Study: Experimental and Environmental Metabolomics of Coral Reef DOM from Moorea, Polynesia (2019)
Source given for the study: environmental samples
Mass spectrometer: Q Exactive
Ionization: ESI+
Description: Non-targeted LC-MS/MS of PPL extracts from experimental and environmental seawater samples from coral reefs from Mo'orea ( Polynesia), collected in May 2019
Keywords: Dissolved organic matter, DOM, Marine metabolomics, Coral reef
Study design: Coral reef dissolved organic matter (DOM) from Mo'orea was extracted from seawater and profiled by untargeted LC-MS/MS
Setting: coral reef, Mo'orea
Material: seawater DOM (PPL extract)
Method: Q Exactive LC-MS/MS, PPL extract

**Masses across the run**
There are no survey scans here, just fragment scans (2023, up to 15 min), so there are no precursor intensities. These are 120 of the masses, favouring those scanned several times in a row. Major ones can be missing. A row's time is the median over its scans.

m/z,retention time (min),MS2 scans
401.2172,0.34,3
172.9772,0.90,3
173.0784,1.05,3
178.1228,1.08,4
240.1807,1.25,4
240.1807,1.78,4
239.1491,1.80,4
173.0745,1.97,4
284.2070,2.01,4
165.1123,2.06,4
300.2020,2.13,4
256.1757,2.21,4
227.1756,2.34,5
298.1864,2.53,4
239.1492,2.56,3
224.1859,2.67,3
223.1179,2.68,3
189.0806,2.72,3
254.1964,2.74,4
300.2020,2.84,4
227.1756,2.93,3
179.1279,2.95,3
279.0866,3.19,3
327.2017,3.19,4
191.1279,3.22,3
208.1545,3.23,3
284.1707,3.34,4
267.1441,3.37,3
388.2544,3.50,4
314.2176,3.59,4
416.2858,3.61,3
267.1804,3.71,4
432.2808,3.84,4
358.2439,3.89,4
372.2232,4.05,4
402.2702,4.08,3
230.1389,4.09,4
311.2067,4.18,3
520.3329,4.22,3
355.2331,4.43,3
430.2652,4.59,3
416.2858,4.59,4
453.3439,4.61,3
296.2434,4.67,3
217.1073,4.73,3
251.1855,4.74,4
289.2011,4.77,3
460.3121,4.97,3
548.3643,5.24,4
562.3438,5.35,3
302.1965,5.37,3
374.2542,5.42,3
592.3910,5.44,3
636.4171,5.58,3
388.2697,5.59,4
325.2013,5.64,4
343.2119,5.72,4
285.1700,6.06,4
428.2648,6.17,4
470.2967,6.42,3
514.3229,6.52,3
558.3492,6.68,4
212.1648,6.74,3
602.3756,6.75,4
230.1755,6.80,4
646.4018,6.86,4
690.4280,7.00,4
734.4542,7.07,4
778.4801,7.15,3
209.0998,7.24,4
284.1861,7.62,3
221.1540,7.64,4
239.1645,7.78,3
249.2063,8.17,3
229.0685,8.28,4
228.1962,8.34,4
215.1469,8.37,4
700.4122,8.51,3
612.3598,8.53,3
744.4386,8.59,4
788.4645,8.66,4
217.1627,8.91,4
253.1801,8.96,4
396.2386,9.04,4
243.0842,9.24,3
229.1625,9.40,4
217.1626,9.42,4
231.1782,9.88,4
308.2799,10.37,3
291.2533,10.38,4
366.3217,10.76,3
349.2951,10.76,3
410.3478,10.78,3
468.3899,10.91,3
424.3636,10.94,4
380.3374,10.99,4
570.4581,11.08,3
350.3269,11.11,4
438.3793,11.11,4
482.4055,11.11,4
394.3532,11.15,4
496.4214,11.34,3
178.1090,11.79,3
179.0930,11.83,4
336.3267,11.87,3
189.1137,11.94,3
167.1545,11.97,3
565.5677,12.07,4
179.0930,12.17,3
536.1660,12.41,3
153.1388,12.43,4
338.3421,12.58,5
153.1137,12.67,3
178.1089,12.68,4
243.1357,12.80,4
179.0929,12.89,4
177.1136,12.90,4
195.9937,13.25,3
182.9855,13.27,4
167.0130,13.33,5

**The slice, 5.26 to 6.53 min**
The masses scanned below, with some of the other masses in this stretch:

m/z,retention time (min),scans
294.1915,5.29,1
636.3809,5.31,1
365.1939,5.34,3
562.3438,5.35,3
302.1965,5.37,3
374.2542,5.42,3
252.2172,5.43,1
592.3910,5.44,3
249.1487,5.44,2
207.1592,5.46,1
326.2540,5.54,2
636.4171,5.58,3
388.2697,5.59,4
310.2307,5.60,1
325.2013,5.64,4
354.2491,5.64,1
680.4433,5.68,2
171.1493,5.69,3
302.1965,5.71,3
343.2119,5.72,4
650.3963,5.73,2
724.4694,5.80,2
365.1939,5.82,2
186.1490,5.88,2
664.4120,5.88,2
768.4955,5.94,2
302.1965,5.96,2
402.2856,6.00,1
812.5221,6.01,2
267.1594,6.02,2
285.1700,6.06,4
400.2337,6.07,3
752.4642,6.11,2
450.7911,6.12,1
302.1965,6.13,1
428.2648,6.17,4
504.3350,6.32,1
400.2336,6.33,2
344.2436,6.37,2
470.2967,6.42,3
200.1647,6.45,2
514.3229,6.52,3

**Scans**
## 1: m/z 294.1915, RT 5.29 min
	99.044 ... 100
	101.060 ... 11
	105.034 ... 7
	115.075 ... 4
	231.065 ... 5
Ion formula probably C13H28NO6+. (p = 0.80).
Peak formulas, by exact mass: m/z 105.034 C7H5O+; m/z 101.060 C5H9O2+; m/z 99.044 C5H7O2+

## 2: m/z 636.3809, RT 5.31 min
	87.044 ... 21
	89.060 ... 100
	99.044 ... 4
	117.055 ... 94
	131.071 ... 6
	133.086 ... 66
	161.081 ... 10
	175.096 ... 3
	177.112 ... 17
[M+NH4]+ of C27H54O15, probably COC(=O)COCCOCCOCCOCCOCCOCCOCCOCCOCCOCCOCCOCCO. (p = 0.72).
Peak formulas, by exact mass: m/z 177.112 C8H17O4+; m/z 161.081 C7H13O4+; m/z 133.086 C6H13O3+; m/z 131.071 C6H11O3+; m/z 117.055 C5H9O3+; m/z 99.044 C5H7O2+; m/z 89.060 C4H9O2+; m/z 87.044 C4H7O2+
Possible structures for C27H54O15 [M+NH4]+ (probability): COC(=O)COCCOCCOCCOCCOCCOCCOCCOCCOCCOCCOCCOCCO, p=72%; O=C(O)CCOCCOCCOCCOCCOCCOCCOCCOCCOCCOCCOCCOCCO, p=6%; none of these, p=22%

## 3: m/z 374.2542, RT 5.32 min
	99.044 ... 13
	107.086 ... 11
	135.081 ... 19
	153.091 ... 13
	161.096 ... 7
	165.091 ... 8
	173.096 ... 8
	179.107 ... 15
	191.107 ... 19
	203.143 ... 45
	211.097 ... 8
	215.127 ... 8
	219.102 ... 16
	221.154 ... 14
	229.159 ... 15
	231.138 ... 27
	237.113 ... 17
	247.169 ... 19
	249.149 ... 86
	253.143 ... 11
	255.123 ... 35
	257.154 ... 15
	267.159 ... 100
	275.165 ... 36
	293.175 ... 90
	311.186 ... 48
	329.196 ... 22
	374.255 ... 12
Likely calcium adduct ion: CaC14H39N4O3Na+. (p = 0.64)

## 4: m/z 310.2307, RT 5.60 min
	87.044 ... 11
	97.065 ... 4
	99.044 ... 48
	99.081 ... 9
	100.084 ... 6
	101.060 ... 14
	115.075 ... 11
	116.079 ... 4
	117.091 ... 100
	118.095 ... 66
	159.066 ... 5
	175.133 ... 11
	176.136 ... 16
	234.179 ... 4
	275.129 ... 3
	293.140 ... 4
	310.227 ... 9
Ion formula probably C15H33O6+. What was isolated is the M+1 isotope of that ion. (p = 0.74)

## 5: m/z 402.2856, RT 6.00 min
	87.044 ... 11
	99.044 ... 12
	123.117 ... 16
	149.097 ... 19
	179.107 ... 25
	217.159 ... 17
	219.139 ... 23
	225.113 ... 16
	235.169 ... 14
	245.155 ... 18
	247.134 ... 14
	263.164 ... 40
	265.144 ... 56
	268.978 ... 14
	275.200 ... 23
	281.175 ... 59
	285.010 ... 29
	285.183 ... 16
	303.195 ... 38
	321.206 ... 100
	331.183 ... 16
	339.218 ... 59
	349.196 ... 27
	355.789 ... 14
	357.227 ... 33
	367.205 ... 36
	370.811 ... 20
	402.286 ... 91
Ion formula probably C21H40NO6+.

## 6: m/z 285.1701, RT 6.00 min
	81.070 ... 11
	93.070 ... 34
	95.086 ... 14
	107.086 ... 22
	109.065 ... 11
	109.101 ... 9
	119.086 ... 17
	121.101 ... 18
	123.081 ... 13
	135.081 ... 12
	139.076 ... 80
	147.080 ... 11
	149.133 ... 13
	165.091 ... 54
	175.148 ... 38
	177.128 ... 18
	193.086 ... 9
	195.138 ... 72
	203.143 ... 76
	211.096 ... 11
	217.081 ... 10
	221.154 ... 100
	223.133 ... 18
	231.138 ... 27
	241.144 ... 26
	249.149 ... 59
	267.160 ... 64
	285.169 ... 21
Composition C15H25O5+; not identified further. (p = 1.00).
Peak formulas, by exact mass: m/z 285.169 C15H25O5+ (precursor); m/z 267.160 C15H23O4+ (loss of H2O); m/z 249.149 C15H21O3+ (loss of 2 H2O); m/z 241.144 C13H21O4+ (loss of C2H4O); m/z 231.138 C15H19O2+ (loss of 3 H2O); m/z 223.133 C13H19O3+ (loss of C2H6O2); m/z 221.154 C14H21O2+ (loss of CH2O2 + H2O); m/z 211.096 C11H15O4+ (loss of C4H10O); m/z 203.143 C14H19O+; m/z 195.138 C12H19O2+ (loss of C3H6O3); m/z 177.128 C12H17O+; m/z 175.148 C13H19+; m/z 165.091 C10H13O2+; m/z 149.133 C11H17+; m/z 147.080 C10H11O+; m/z 139.076 C8H11O2+; m/z 135.081 C9H11O+; m/z 123.081 C8H11O+; m/z 121.101 C9H13+; m/z 119.086 C9H11+; m/z 109.101 C8H13+; m/z 109.065 C7H9O+; m/z 107.086 C8H11+; m/z 95.086 C7H11+; m/z 93.070 C7H9+; m/z 81.070 C6H9+

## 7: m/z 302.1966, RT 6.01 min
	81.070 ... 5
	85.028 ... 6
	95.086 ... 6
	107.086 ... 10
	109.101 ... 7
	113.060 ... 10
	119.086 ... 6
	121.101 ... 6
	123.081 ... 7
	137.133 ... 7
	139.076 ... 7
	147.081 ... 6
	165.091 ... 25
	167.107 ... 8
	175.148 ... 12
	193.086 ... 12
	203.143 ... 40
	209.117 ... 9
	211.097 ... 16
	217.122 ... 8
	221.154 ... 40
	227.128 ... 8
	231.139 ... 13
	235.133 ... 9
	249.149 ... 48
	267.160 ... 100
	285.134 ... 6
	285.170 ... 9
C15H28NO5+; most likely C15H24O5 as [M+NH4]+. No structure assigned. (p = 0.97).
Peak formulas, by exact mass: m/z 285.170 C15H25O5+ (loss of NH3); m/z 267.160 C15H23O4+ (loss of H2O + NH3); m/z 249.149 C15H21O3+ (loss of 2 H2O + NH3); m/z 235.133 C14H19O3+; m/z 231.139 C15H19O2+; m/z 227.128 C12H19O4+ (loss of C3H9NO); m/z 221.154 C14H21O2+; m/z 217.122 C14H17O2+; m/z 209.117 C12H17O3+; m/z 203.143 C14H19O+; m/z 175.148 C13H19+; m/z 167.107 C10H15O2+; m/z 165.091 C10H13O2+; m/z 147.081 C10H11O+; m/z 139.076 C8H11O2+; m/z 137.133 C10H17+; m/z 123.081 C8H11O+; m/z 121.101 C9H13+; m/z 119.086 C9H11+; m/z 113.060 C6H9O2+; m/z 109.101 C8H13+; m/z 107.086 C8H11+; m/z 95.086 C7H11+; m/z 85.028 C4H5O2+; m/z 81.070 C6H9+

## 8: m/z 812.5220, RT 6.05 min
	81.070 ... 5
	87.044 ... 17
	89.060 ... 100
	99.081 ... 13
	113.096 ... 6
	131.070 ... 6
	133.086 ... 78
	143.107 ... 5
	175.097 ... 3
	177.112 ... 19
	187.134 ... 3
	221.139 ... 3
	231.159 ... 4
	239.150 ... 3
C36H78NO18+; most likely C36H74O18 as [M+NH4]+. No structure assigned. (p = 0.91).
Peak formulas, by exact mass: m/z 231.159 C12H23O4+; m/z 177.112 C8H17O4+; m/z 143.107 C8H15O2+; m/z 133.086 C6H13O3+; m/z 131.070 C6H11O3+; m/z 113.096 C7H13O+; m/z 99.081 C6H11O+; m/z 89.060 C4H9O2+; m/z 87.044 C4H7O2+; m/z 81.070 C6H9+

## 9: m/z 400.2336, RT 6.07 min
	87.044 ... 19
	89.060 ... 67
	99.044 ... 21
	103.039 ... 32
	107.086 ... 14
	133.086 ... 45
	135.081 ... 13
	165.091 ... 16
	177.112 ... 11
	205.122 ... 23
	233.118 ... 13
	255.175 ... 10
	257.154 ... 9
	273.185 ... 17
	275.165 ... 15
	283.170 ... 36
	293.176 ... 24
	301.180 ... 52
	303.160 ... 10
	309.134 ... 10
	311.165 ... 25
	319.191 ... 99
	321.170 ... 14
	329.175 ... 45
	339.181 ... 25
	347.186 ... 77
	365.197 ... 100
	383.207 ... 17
C20H34NO7+; most likely C20H30O7 as [M+NH4]+. No structure assigned. (p = 0.96).
Peak formulas, by exact mass: m/z 383.207 C20H31O7+ (loss of NH3); m/z 365.197 C20H29O6+ (loss of H2O + NH3); m/z 347.186 C20H27O5+ (loss of 2 H2O + NH3); m/z 339.181 C18H27O6+ (loss of C2H7NO); m/z 329.175 C20H25O4+; m/z 321.170 C18H25O5+; m/z 319.191 C19H27O4+; m/z 311.165 C20H23O3+; m/z 303.160 C18H23O4+; m/z 301.180 C19H25O3+; m/z 283.170 C19H23O2+; m/z 275.165 C17H23O3+; m/z 273.185 C18H25O2+; m/z 257.154 C17H21O2+; m/z 255.175 C18H23O+; m/z 205.122 C13H17O2+; m/z 177.112 C8H17O4+; m/z 165.091 C10H13O2+; m/z 135.081 C9H11O+; m/z 133.086 C6H13O3+; m/z 107.086 C8H11+; m/z 103.039 C4H7O3+; m/z 99.044 C5H7O2+; m/z 89.060 C4H9O2+; m/z 87.044 C4H7O2+

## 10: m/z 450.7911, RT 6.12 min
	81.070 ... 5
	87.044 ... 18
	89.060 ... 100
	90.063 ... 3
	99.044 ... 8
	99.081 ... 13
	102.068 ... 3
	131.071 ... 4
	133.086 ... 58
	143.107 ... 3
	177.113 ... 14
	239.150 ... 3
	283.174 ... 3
Low-mass fragments fit 133.086 C6H13O3+, 99.081 C6H11O+, 99.044 C5H7O2+, 89.060 C4H9O2+, 87.044 C4H7O2+, 81.070 C6H9+. Often a marker: 133.086 (polyethylene glycol unit), 89.060 (polyethylene glycol unit); isomers are possible.

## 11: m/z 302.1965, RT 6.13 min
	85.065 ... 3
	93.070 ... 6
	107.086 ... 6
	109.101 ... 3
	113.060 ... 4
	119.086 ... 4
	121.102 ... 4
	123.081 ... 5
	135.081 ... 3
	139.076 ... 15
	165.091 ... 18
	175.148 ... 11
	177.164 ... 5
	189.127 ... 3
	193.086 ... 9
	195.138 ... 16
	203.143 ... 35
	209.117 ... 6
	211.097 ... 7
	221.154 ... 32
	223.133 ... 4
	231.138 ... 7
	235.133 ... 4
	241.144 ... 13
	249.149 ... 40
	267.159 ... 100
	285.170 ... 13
Composition C15H28NO5+; not identified further. (p = 1.00).
Peak formulas, by exact mass: m/z 285.170 C15H25O5+ (loss of NH3); m/z 267.159 C15H23O4+ (loss of H2O + NH3); m/z 249.149 C15H21O3+ (loss of 2 H2O + NH3); m/z 241.144 C13H21O4+ (loss of C2H7NO); m/z 235.133 C14H19O3+; m/z 231.138 C15H19O2+; m/z 223.133 C13H19O3+; m/z 221.154 C14H21O2+; m/z 209.117 C12H17O3+; m/z 203.143 C14H19O+; m/z 195.138 C12H19O2+; m/z 177.164 C13H21+; m/z 175.148 C13H19+; m/z 165.091 C10H13O2+; m/z 139.076 C8H11O2+; m/z 123.081 C8H11O+; m/z 121.102 C9H13+; m/z 107.086 C8H11+; m/z 93.070 C7H9+

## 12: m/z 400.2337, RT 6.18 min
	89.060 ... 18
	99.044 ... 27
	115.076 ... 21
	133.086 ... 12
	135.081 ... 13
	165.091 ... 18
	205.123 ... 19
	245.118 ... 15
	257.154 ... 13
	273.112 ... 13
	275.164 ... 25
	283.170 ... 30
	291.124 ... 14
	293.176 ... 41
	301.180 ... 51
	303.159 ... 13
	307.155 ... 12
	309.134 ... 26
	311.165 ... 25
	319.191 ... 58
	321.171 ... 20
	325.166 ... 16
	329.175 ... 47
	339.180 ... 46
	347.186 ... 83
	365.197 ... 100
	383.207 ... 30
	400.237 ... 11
C20H34NO7+; most likely C20H30O7 as [M+NH4]+. No structure assigned. (p = 0.94).
Peak formulas, by exact mass: m/z 400.237 C20H34NO7+ (precursor); m/z 383.207 C20H31O7+ (loss of NH3); m/z 365.197 C20H29O6+ (loss of H2O + NH3); m/z 347.186 C20H27O5+ (loss of 2 H2O + NH3); m/z 339.180 C18H27O6+ (loss of C2H7NO); m/z 329.175 C20H25O4+; m/z 325.166 C17H25O6+ (loss of C3H9NO); m/z 321.171 C18H25O5+; m/z 319.191 C19H27O4+; m/z 311.165 C20H23O3+; m/z 307.155 C17H23O5+; m/z 303.159 C18H23O4+; m/z 301.180 C19H25O3+; m/z 293.176 C17H25O4+; m/z 283.170 C19H23O2+; m/z 275.164 C17H23O3+; m/z 257.154 C17H21O2+; m/z 205.123 C13H17O2+; m/z 165.091 C10H13O2+; m/z 135.081 C9H11O+; m/z 133.086 C6H13O3+; m/z 115.076 C6H11O2+; m/z 99.044 C5H7O2+; m/z 89.060 C4H9O2+

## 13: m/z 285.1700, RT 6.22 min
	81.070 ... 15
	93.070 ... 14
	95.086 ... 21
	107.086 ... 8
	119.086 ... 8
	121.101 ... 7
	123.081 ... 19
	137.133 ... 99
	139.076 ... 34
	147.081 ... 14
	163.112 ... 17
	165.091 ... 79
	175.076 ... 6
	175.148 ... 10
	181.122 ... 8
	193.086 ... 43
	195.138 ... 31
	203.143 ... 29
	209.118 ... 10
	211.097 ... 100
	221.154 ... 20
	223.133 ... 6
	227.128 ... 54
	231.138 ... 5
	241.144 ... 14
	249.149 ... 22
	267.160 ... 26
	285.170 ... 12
Composition C15H25O5+; not identified further. (p = 1.00).
Peak formulas, by exact mass: m/z 285.170 C15H25O5+ (precursor); m/z 267.160 C15H23O4+ (loss of H2O); m/z 249.149 C15H21O3+ (loss of 2 H2O); m/z 241.144 C13H21O4+ (loss of C2H4O); m/z 231.138 C15H19O2+ (loss of 3 H2O); m/z 227.128 C12H19O4+ (loss of C3H6O); m/z 223.133 C13H19O3+ (loss of C2H6O2); m/z 221.154 C14H21O2+ (loss of CH2O2 + H2O); m/z 211.097 C11H15O4+ (loss of C4H10O); m/z 209.118 C12H17O3+ (loss of C3H8O2); m/z 203.143 C14H19O+; m/z 195.138 C12H19O2+ (loss of C3H6O3); m/z 181.122 C11H17O2+; m/z 175.148 C13H19+; m/z 165.091 C10H13O2+; m/z 163.112 C11H15O+; m/z 147.081 C10H11O+; m/z 139.076 C8H11O2+; m/z 137.133 C10H17+; m/z 123.081 C8H11O+; m/z 121.101 C9H13+; m/z 119.086 C9H11+; m/z 107.086 C8H11+; m/z 95.086 C7H11+; m/z 93.070 C7H9+; m/z 81.070 C6H9+

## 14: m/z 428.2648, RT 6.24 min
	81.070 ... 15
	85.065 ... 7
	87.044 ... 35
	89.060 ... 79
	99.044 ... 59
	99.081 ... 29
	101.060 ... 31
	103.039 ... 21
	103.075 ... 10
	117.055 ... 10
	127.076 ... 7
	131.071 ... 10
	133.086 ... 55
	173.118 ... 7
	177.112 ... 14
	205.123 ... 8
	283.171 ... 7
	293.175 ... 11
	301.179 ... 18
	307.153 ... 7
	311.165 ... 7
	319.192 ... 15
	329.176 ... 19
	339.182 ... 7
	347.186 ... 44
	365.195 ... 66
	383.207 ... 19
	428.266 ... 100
Ion formula probably C22H38NO7+. (p = 0.88).
Peak formulas, by exact mass: m/z 428.266 C22H38NO7+ (precursor); m/z 383.207 C20H31O7+ (loss of C2H7N); m/z 365.195 C20H29O6+; m/z 347.186 C20H27O5+; m/z 329.176 C20H25O4+; m/z 319.192 C19H27O4+; m/z 311.165 C20H23O3+; m/z 301.179 C19H25O3+; m/z 293.175 C17H25O4+; m/z 205.123 C13H17O2+; m/z 177.112 C8H17O4+; m/z 173.118 C9H17O3+; m/z 133.086 C6H13O3+; m/z 131.071 C6H11O3+; m/z 127.076 C7H11O2+; m/z 117.055 C5H9O3+; m/z 103.075 C5H11O2+; m/z 103.039 C4H7O3+; m/z 101.060 C5H9O2+; m/z 99.081 C6H11O+; m/z 99.044 C5H7O2+; m/z 89.060 C4H9O2+; m/z 87.044 C4H7O2+; m/z 85.065 C5H9O+; m/z 81.070 C6H9+

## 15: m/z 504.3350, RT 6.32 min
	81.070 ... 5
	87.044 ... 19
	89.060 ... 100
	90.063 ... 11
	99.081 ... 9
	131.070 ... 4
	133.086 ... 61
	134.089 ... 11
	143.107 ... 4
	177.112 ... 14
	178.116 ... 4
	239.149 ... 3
Formula candidates: C26H50NO6S+, score 0.10. Low-mass fragments fit 133.086 C6H13O3+, 99.081 C6H11O+, 89.060 C4H9O2+, 87.044 C4H7O2+. Often a marker: 133.086 (polyethylene glycol unit), 89.060 (polyethylene glycol unit); isomers are possible.

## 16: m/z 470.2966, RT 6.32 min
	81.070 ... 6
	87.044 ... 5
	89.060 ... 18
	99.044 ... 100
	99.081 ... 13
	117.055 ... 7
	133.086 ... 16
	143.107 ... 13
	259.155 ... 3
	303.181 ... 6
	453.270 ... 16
C21H44NO10+; most likely C21H40O10 as [M+NH4]+. No structure assigned. (p = 0.98).
Peak formulas, by exact mass: m/z 453.270 C21H41O10+ (loss of NH3); m/z 143.107 C8H15O2+; m/z 133.086 C6H13O3+; m/z 117.055 C5H9O3+; m/z 99.081 C6H11O+; m/z 99.044 C5H7O2+; m/z 89.060 C4H9O2+; m/z 87.044 C4H7O2+; m/z 81.070 C6H9+

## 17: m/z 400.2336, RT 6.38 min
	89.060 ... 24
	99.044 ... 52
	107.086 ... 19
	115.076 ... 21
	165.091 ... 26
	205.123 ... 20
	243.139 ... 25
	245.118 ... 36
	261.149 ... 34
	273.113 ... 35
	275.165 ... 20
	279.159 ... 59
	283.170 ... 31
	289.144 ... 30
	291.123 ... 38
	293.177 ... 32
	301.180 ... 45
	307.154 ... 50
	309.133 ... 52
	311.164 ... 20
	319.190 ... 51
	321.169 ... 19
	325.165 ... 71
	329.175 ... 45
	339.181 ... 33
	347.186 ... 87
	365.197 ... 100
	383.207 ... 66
C20H34NO7+; most likely C20H30O7 as [M+NH4]+. No structure assigned. (p = 0.90).
Peak formulas, by exact mass: m/z 383.207 C20H31O7+ (loss of NH3); m/z 365.197 C20H29O6+ (loss of H2O + NH3); m/z 347.186 C20H27O5+ (loss of 2 H2O + NH3); m/z 339.181 C18H27O6+ (loss of C2H7NO); m/z 329.175 C20H25O4+; m/z 325.165 C17H25O6+ (loss of C3H9NO); m/z 319.190 C19H27O4+; m/z 311.164 C20H23O3+; m/z 307.154 C17H23O5+; m/z 301.180 C19H25O3+; m/z 289.144 C17H21O4+; m/z 283.170 C19H23O2+; m/z 279.159 C16H23O4+; m/z 275.165 C17H23O3+; m/z 205.123 C13H17O2+; m/z 165.091 C10H13O2+; m/z 115.076 C6H11O2+; m/z 107.086 C8H11+; m/z 99.044 C5H7O2+; m/z 89.060 C4H9O2+

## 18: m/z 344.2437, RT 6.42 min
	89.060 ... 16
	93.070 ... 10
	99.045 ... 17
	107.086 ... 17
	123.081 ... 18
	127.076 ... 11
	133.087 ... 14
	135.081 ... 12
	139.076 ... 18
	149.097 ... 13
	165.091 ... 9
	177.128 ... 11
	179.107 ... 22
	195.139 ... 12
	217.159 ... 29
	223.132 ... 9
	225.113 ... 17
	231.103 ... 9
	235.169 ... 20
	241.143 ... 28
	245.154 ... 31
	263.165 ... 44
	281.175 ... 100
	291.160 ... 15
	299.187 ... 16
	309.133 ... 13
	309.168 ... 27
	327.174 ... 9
C18H34NO5+; most likely C18H30O5 as [M+NH4]+. No structure assigned. (p = 0.94).
Peak formulas, by exact mass: m/z 281.175 C16H25O4+; m/z 263.165 C16H23O3+; m/z 245.154 C16H21O2+; m/z 241.143 C13H21O4+; m/z 235.169 C15H23O2+; m/z 217.159 C15H21O+; m/z 179.107 C11H15O2+; m/z 177.128 C12H17O+; m/z 165.091 C10H13O2+; m/z 149.097 C10H13O+; m/z 139.076 C8H11O2+; m/z 135.081 C9H11O+; m/z 127.076 C7H11O2+; m/z 123.081 C8H11O+; m/z 107.086 C8H11+; m/z 99.045 C5H7O2+; m/z 93.070 C7H9+

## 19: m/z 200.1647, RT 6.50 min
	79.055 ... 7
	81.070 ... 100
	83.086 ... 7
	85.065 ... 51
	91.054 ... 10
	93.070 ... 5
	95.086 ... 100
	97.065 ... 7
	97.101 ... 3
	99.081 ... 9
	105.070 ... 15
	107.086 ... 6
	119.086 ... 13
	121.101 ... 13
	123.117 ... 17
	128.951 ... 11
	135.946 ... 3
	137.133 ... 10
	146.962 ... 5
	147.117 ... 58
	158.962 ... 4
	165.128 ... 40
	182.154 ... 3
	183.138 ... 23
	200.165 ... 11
Composition C11H22NO2+; not identified further. (p = 0.96).
Peak formulas, by exact mass: m/z 200.165 C11H22NO2+ (precursor); m/z 183.138 C11H19O2+ (loss of NH3); m/z 165.128 C11H17O+ (loss of H2O + NH3); m/z 147.117 C11H15+ (loss of 2 H2O + NH3); m/z 137.133 C10H17+ (loss of CH5NO2); m/z 123.117 C9H15+ (loss of C2H7NO2); m/z 121.101 C9H13+; m/z 119.086 C9H11+; m/z 107.086 C8H11+; m/z 105.070 C8H9+; m/z 99.081 C6H11O+; m/z 97.065 C6H9O+; m/z 95.086 C7H11+; m/z 93.070 C7H9+; m/z 91.054 C7H7+; m/z 85.065 C5H9O+; m/z 83.086 C6H11+; m/z 81.070 C6H9+; m/z 79.055 C6H7+

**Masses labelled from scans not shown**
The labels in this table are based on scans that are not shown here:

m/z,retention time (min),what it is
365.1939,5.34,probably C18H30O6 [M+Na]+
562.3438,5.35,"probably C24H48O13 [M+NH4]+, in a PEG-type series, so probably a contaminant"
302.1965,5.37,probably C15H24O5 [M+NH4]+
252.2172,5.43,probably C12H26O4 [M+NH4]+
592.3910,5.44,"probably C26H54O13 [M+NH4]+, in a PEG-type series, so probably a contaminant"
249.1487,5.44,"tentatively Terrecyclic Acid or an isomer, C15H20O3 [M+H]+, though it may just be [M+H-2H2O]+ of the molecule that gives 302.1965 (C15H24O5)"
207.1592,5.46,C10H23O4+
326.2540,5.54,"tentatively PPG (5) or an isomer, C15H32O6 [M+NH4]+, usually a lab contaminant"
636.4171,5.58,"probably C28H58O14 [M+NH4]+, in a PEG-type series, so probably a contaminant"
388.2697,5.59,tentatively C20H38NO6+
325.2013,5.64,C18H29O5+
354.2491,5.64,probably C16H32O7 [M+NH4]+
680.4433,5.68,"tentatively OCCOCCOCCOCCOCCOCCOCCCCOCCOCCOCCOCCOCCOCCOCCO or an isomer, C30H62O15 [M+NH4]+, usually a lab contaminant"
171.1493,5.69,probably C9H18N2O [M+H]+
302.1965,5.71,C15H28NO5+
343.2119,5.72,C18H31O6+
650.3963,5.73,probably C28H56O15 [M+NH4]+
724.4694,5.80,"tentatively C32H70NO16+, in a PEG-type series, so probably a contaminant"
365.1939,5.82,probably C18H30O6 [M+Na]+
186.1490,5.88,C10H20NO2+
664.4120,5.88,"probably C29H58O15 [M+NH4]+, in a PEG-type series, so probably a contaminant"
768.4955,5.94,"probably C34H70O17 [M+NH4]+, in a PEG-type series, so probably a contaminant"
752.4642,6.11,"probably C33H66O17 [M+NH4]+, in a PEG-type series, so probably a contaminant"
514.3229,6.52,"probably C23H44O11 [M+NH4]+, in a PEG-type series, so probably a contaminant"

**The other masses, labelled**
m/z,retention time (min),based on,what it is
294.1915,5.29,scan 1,tentatively C13H28NO6+
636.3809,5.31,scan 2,"likely COC(=O)COCCOCCOCCOCCOCCOCCOCCOCCOCCOCCOCCOCCO, C27H54O15 [M+NH4]+, usually a lab contaminant"
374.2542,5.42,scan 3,probably a calcium adduct ion
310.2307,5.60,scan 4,perhaps an isotope peak of C15H33O6+
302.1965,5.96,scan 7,probably C15H24O5 [M+NH4]+
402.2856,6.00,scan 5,tentatively C21H40NO6+
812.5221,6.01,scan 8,"probably C36H74O18 [M+NH4]+, in a PEG-type series, so probably a contaminant"
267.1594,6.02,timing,probably [M+H-H2O]+ of the molecule that gives 302.1965 (C15H24O5)
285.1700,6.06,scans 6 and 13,C15H25O5+
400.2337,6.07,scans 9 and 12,probably C20H30O7 [M+NH4]+
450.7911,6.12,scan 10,no label
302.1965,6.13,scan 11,C15H28NO5+
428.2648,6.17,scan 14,tentatively C22H38NO7+
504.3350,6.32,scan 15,no label
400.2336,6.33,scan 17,probably C20H30O7 [M+NH4]+
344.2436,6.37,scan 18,probably C18H30O5 [M+NH4]+
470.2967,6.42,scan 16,"probably C21H40O10 [M+NH4]+, in a PEG-type series, so probably a contaminant"
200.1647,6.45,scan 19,C11H22NO2+

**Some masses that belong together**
- At 5.96 min, 2 masses probably come from one molecule, C15H24O5: 302.1965 [M+NH4]+ and 267.1594 [M+H-H2O]+.